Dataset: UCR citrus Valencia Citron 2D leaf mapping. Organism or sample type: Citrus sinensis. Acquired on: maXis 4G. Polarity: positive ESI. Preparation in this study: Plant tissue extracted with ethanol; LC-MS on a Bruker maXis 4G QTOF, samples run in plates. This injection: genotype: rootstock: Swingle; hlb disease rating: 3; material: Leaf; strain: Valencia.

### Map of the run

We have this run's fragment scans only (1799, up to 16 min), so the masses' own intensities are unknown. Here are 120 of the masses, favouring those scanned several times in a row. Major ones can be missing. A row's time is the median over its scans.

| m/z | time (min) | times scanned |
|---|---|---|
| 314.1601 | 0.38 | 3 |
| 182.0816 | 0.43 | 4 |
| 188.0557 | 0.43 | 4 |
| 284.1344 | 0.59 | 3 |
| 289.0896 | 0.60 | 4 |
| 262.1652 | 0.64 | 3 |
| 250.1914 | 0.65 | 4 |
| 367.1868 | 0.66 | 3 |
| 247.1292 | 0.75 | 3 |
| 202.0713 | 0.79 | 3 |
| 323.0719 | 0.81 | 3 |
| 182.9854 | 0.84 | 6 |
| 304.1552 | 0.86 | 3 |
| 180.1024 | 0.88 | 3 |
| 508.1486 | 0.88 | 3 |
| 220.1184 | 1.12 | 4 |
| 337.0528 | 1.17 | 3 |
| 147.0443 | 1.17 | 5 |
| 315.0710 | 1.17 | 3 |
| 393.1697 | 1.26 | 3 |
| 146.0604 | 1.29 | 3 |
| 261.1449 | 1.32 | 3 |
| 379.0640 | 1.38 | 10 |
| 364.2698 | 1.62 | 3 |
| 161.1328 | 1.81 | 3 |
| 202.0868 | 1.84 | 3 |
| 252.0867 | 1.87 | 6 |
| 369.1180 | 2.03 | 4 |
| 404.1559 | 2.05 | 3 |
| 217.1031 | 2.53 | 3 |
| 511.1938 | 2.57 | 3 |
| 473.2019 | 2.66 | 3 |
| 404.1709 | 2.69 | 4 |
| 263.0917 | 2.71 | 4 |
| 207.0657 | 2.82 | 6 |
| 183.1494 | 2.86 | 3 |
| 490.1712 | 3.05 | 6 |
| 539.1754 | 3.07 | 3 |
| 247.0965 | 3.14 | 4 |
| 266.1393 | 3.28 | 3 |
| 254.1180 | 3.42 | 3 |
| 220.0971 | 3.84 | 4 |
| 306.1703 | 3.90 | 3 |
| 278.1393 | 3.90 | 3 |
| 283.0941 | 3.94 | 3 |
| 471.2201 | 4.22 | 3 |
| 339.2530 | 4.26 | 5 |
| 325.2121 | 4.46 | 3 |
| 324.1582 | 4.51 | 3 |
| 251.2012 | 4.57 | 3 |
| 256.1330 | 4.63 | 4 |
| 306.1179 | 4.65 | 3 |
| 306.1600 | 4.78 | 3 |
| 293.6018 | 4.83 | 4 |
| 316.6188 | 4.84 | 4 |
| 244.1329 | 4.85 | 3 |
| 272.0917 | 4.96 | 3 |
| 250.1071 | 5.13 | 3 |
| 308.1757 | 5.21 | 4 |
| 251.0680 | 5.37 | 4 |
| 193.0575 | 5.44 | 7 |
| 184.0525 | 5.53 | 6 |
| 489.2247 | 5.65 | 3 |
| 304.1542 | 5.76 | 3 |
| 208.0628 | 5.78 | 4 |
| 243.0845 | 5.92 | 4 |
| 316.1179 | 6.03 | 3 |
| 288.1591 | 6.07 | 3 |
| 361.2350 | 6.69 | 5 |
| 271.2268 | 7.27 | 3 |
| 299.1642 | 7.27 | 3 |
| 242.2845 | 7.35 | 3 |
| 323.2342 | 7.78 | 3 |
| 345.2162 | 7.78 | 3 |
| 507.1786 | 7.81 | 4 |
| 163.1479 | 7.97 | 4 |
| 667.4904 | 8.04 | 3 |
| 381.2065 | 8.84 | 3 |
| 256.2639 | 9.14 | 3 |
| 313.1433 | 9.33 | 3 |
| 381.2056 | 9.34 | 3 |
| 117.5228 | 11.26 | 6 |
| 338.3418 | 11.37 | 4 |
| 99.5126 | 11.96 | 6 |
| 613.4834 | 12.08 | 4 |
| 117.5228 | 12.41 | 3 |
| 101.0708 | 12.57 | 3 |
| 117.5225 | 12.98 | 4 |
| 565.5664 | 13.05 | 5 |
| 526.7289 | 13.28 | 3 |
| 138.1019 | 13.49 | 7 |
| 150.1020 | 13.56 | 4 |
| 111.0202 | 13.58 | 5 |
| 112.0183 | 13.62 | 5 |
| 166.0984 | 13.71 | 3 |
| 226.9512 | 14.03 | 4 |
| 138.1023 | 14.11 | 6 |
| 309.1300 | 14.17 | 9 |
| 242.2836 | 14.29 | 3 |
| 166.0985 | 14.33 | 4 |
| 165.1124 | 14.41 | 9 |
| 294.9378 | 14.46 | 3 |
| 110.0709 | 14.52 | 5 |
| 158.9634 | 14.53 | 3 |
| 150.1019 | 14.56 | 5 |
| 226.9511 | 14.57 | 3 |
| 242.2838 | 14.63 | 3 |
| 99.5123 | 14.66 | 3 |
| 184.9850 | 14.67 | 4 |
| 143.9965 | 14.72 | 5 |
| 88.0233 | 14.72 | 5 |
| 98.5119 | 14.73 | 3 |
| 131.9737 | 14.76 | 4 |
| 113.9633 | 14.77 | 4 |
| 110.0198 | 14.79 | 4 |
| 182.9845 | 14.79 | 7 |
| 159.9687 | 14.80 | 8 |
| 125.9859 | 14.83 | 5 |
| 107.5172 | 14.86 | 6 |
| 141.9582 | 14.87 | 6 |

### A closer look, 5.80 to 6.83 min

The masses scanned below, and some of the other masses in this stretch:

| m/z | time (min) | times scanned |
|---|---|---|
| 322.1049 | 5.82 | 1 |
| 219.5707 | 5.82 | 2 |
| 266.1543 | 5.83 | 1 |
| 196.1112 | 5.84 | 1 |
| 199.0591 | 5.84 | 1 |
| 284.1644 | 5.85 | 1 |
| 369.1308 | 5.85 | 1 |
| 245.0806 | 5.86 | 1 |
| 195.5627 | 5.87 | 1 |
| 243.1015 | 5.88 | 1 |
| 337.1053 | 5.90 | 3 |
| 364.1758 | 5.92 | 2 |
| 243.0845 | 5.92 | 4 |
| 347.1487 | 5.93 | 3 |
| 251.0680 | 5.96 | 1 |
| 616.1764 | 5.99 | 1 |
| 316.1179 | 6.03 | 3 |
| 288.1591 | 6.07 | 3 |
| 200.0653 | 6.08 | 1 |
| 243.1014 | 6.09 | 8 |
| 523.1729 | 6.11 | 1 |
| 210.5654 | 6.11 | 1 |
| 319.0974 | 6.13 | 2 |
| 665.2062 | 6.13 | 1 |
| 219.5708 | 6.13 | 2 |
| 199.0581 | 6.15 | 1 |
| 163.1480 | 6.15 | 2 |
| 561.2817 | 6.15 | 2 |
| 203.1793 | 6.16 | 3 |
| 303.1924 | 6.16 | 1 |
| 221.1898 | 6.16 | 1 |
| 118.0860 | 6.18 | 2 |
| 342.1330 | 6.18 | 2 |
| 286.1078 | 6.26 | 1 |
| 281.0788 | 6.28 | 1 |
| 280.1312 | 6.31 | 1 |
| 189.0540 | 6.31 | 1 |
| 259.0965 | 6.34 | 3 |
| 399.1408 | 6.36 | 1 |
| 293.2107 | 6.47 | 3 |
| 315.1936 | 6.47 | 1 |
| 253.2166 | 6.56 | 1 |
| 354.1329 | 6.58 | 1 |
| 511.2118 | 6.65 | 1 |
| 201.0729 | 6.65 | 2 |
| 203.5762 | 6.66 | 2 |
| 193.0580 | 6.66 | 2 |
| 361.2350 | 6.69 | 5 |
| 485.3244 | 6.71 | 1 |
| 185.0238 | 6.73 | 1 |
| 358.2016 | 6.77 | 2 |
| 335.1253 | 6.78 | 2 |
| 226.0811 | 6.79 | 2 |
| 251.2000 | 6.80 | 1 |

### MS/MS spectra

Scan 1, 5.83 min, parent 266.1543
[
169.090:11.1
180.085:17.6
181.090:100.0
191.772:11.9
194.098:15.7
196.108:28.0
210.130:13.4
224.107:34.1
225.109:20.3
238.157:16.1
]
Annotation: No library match. Candidate ion formulas, none certain: C18H20NO+, score 0.95. The first would be C18H19NO as [M+H]+. Assuming C18H20NO+: peaks explained: 238.157 C17H20N+, 224.107 C15H14NO+, 194.098 C14H12N+. Neutral losses: C3H6 to 224.107.

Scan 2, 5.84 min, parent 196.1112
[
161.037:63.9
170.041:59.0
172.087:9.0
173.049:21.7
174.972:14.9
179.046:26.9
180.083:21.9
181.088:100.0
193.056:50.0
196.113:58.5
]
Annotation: Ion formula probably C14H14N+. Much of the strong signal is not assigned to this ion.

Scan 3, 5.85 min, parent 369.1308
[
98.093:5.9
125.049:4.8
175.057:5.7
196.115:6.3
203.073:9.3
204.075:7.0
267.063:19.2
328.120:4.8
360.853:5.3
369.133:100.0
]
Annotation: Ion formula probably C19H22NaO6+.

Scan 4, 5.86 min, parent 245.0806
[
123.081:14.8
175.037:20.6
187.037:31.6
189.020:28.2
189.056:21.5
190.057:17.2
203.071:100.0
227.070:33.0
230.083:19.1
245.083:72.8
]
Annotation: Composition C14H13O4+; not identified further. May be an in-source fragment.

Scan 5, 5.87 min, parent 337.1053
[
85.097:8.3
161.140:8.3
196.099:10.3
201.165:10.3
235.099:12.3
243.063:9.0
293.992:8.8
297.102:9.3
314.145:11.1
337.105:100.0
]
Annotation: Ion formula probably C18H18NaO5+. This ion alone may not settle the call.

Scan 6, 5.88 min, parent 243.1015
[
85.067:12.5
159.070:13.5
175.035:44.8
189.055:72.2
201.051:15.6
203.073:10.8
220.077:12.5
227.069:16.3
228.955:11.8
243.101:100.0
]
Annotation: Ion formula probably C15H15O3+. May be an in-source fragment.

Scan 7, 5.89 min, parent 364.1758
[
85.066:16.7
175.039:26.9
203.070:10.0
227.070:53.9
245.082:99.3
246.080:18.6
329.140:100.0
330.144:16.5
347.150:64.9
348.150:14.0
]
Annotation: Tentatively CC(C)CC(=O)OC1C(O)c2c(ccc3ccc(=O)oc23)OC1(C)C or a related isomer (C19H22O6, [M+NH4]+). Class: Coumarins and derivatives.
Candidates for C19H22O6 [M+NH4]+, with the chance of each: CC(C)CC(=O)OC1C(O)c2c(ccc3ccc(=O)oc23)OC1(C)C (0.34); CC(C)CC(=O)OC1c2c(ccc3ccc(=O)oc23)OC(C)(C)C1O (0.08); CCC(C)C(=O)OC1C(O)c2c(ccc3ccc(=O)oc23)OC1(C)C (0.06); CCC(C)C(=O)OC1c2c(ccc3ccc(=O)oc23)OC(C)(C)C1O (0.03); other (0.49)
Peaks: 85.066: C5H9O+; 175.039: C10H7O3+; 203.070: C12H11O3+; 245.082: C14H13O4+; 329.140: C19H21O5+ (loss of H2O + NH3); 347.150: C19H23O6+ (loss of NH3)

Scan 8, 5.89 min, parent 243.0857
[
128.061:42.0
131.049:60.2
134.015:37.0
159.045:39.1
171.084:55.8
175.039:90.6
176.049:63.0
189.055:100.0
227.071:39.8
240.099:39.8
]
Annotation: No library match. Candidate ion formulas, none certain: C11H15O6+, score 0.51. The first would be C11H14O6 as [M+H]+. Assuming C11H15O6+: fragments: 189.055 C11H9O3+, 175.039 C10H7O3+, 159.045 C10H7O2+, 131.049 C9H7O+. Neutral losses: 3 H2O to 189.055.

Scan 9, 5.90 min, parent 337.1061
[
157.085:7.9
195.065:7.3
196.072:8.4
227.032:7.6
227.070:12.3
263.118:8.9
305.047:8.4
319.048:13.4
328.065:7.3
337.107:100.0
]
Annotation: Ion formula probably C18H18NaO5+. This ion alone may not settle the call.

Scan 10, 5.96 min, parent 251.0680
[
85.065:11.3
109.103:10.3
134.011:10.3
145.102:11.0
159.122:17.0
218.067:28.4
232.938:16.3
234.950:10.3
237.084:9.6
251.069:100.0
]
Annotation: Composition C14H12NaO3+; not identified further. This ion alone may not settle the call.

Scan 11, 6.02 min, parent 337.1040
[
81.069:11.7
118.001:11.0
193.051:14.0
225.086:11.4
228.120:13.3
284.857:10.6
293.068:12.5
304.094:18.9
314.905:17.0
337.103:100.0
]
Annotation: Ion formula probably C18H18NaO5+. This ion alone may not settle the call.

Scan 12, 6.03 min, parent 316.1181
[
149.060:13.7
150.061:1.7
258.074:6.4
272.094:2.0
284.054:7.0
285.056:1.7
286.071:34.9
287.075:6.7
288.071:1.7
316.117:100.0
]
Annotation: Ion C17H18NO5+, likely [M+H]+ of C17H17NO5; structure open. This scan alone may not settle the call.
Peaks: 149.060: C9H9O2+; 258.074: C14H12NO4+ (loss of C3H6O); 272.094: C15H14NO4+ (loss of C2H4O); 286.071: C15H12NO5+ (loss of C2H6); 316.117: C17H18NO5+ precursor

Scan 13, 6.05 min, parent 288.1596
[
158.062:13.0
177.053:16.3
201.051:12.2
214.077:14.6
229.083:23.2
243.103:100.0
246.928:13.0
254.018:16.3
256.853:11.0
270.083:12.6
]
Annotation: Ion formula probably C17H22NO3+. Much of the strong signal is not assigned to this ion.

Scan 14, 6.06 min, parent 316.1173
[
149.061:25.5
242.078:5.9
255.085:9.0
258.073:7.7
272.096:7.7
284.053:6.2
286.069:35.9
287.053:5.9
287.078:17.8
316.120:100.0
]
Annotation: Ion formula probably C17H18NO5+. This scan alone may not settle the call.

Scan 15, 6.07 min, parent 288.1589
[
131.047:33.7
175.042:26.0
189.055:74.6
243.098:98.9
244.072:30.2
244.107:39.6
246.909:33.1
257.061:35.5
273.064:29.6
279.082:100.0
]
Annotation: Composition C17H22NO3+; not identified further. This scan alone may not settle the call. Much of the strong signal is not assigned to this ion.

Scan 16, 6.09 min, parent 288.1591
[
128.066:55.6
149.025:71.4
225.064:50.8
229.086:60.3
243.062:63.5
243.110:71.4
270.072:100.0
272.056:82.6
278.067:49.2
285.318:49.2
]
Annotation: Ion formula probably C17H22NO3+. This scan alone may not settle the call. Much of the strong signal is not assigned to this ion.

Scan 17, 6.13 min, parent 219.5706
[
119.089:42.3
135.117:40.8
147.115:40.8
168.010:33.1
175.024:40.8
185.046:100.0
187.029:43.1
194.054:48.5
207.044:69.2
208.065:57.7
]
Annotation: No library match. No confident formula.

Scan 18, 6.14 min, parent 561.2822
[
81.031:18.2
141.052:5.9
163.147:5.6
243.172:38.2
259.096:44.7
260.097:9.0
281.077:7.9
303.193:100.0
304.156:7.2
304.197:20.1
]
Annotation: Ion formula probably C32H42NaO7+.
Peaks: 81.031: C3H6NaO+; 141.052: C5H10NaO3+; 243.172: C15H24NaO+; 281.077: C15H14NaO4+

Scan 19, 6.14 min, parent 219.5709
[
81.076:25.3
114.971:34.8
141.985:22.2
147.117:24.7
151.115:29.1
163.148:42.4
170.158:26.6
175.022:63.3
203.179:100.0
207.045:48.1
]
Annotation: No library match. No confident formula.

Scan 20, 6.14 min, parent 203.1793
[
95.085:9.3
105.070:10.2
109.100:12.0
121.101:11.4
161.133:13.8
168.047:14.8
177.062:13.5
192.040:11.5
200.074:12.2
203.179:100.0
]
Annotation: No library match. No confident formula. Neutral losses: C3H6 to 161.133. Low-mass fragments fit 161.133 C12H17+, 105.070 C8H9+.

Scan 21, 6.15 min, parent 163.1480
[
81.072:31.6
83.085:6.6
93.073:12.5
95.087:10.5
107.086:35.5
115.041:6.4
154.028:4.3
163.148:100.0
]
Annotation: Composition C12H19+; not identified further. This scan alone may not settle the call.

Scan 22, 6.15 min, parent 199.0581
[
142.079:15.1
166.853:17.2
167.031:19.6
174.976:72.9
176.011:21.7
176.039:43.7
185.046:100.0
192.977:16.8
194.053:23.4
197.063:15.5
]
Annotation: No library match. No confident formula. Neutral losses: CH4O to 167.031.

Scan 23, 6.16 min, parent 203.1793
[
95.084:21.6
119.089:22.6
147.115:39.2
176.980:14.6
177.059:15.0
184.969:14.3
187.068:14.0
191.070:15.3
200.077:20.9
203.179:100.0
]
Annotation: Ion formula probably C15H23+. Much of the strong signal is not assigned to this ion.

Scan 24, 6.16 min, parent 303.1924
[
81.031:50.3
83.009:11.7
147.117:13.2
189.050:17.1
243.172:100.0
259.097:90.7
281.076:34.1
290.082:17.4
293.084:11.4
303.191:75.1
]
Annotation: Ion formula probably C17H28NaO3+. This scan alone may not settle the call.

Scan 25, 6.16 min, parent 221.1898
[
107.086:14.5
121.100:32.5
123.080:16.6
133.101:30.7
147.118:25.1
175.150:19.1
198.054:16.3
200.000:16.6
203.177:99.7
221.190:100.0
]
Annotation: Composition C15H25O+; not identified further.

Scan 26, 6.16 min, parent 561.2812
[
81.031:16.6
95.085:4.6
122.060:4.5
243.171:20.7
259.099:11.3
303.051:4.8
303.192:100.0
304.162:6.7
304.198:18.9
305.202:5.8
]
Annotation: Ion formula probably C32H42NaO7+.
Peaks: 81.031: C3H6NaO+; 243.171: C15H24NaO+; 259.099: C15H15O4+; 303.051: C15H11O7+; 303.192: C17H28NaO3+

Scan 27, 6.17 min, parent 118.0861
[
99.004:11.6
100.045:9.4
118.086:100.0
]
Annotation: Ion formula probably C5H12NO2+.

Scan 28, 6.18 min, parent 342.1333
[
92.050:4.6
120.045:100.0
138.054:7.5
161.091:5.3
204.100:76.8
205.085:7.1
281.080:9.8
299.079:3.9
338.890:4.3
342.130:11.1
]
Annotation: Ion formula probably C19H20NO5+.
Candidates for C19H19NO5 [M+H]+, with the chance of each: COc1ccccc1N1C(=O)CCC1COc1cccc(O)c1C=O (0.10); other (0.90)
Peaks: 92.050: C6H6N+; 120.045: C7H6NO+; 138.054: C7H8NO2+; 204.100: C12H14NO2+; 205.085: C12H13O3+; 281.080: C17H13O4+ (loss of C2H7NO); 342.130: C19H20NO5+ precursor

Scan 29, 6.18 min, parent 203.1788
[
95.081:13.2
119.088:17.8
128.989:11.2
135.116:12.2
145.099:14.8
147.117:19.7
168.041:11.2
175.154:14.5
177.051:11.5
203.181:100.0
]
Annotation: Ion formula probably C15H23+.

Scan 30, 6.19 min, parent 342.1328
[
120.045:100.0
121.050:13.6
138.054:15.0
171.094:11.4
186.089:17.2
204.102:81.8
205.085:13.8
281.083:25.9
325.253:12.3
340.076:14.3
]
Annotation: Ion formula probably C19H20NO5+.
Peaks: 120.045: C7H6NO+; 204.102: C12H14NO2+; 205.085: C12H13O3+; 281.083: C17H13O4+ (loss of C2H7NO)

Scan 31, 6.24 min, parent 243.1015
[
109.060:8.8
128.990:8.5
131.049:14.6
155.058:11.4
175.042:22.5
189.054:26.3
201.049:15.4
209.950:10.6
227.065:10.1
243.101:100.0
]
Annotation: Ion formula probably C15H15O3+.

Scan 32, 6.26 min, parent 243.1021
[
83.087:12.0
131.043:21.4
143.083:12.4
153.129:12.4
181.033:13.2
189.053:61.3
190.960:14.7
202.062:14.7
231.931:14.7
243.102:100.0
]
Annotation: Ion formula probably C15H15O3+.

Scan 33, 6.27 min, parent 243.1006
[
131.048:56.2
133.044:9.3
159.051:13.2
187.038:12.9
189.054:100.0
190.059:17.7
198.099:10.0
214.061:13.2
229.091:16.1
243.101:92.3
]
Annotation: Ion formula probably C15H15O3+. Class: Coumarins and derivatives.
Peaks: 131.048: C9H7O+; 187.038: C11H7O3+ (loss of C4H8); 189.054: C11H9O3+ (loss of C4H6); 243.101: C15H15O3+ precursor

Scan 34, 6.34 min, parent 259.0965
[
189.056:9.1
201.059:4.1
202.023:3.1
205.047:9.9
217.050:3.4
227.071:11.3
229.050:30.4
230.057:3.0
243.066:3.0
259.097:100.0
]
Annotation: Ion C15H15O4+, likely [M+H]+ of C15H14O4; structure open.
Candidates for C15H14O4 [M+H]+, with the chance of each: Xanthoxyletin, COc1c2c(cc3oc(=O)ccc13)OC(C)(C)C=C2 (0.24); 5-Methoxyseselin, COc1cc2c(c3oc(=O)ccc13)C=CC(C)(C)O2 (0.07); other (0.69)
Peaks: 189.056: C11H9O3+ (loss of C4H6O); 217.050: C12H9O4+ (loss of C3H6); 227.071: C14H11O3+ (loss of CH4O); 229.050: C13H9O4+ (loss of C2H6); 243.066: C14H11O4+ (loss of CH4); 259.097: C15H15O4+ precursor

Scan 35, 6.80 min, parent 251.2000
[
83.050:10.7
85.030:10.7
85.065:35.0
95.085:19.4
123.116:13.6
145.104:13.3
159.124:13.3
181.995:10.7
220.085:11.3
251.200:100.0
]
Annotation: Ion formula probably C16H27O2+.

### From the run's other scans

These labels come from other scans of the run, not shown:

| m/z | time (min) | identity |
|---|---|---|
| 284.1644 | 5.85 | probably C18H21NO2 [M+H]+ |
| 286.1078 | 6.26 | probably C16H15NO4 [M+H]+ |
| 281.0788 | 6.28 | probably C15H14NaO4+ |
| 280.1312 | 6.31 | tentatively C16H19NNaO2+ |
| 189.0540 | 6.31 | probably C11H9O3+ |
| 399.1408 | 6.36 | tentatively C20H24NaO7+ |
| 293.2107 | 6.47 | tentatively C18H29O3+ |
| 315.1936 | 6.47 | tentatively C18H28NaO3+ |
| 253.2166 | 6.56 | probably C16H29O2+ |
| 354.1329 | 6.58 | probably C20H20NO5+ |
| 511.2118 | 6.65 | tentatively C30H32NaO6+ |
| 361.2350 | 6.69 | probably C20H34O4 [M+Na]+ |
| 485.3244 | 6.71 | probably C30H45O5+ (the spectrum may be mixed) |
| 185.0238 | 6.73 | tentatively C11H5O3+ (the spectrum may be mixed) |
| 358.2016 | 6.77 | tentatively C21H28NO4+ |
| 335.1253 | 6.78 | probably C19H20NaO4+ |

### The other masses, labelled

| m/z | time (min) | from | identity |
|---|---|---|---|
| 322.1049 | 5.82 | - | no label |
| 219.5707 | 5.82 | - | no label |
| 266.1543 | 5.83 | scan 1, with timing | probably [M+H-H2O]+ of the molecule that gives 284.1644 (C18H21NO2) |
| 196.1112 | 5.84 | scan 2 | tentatively C14H14N+ (the spectrum may be mixed) |
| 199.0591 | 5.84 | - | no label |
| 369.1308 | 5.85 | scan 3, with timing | probably [M+Na]+ of the molecule that gives 364.1758 (C19H22O6) |
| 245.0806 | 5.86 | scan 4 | probably C14H13O4+ |
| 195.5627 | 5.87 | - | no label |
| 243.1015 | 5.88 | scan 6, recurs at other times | tentatively C15H15O3+ (perhaps background, or a peak's tail) |
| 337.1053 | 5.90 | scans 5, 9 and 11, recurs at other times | tentatively C18H18NaO5+ (perhaps background, or a peak's tail) |
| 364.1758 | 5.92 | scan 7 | tentatively CC(C)CC(=O)OC1C(O)c2c(ccc3ccc(=O)oc23)OC1(C)C or an isomer, C19H22O6 [M+NH4]+ |
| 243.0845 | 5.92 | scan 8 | no label |
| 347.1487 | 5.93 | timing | probably [M+H]+ of the molecule that gives 364.1758 (C19H22O6) |
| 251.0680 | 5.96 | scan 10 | probably C14H12NaO3+ |
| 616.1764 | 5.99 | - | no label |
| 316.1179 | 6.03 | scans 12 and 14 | probably C17H17NO5 [M+H]+ |
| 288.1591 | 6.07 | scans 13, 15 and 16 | tentatively C17H22NO3+ (the spectrum may be mixed) |
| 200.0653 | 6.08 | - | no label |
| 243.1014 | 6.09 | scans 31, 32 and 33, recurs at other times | tentatively C15H15O3+ (perhaps background, or a peak's tail) |
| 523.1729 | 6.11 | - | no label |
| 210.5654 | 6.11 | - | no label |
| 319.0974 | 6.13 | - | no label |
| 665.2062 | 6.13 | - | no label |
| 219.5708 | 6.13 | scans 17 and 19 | no label |
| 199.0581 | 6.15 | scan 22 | no label |
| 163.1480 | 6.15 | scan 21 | probably C12H19+ |
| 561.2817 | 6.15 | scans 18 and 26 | tentatively C32H42NaO7+ |
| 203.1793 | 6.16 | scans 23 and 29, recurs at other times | tentatively C15H23+ (the spectrum may be mixed) (perhaps background, or a peak's tail) |
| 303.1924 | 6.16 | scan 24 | tentatively C17H28NaO3+ |
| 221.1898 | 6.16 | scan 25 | probably C15H25O+ |
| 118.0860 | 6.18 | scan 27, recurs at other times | tentatively C5H12NO2+ (perhaps background, or a peak's tail) |
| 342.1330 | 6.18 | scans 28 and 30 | tentatively C19H20NO5+ |
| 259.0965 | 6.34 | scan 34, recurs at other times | probably C15H14O4 [M+H]+ (perhaps background, or a peak's tail) |
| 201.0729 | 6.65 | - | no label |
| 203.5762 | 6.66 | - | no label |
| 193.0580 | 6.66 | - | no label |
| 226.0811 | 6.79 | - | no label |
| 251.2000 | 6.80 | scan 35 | tentatively C16H27O2+ |

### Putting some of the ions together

- At 5.85 min, 2 masses probably come from one molecule, C18H21NO2: 284.1644 [M+H]+ and 266.1543 [M+H-H2O]+.
- At 5.92 min, 3 masses probably come from one molecule, tentatively CC(C)CC(=O)OC1C(O)c2c(ccc3ccc(=O)oc23)OC1(C)C or an isomer (C19H22O6): 364.1758 [M+NH4]+, 347.1487 [M+H]+ and 369.1308 [M+Na]+.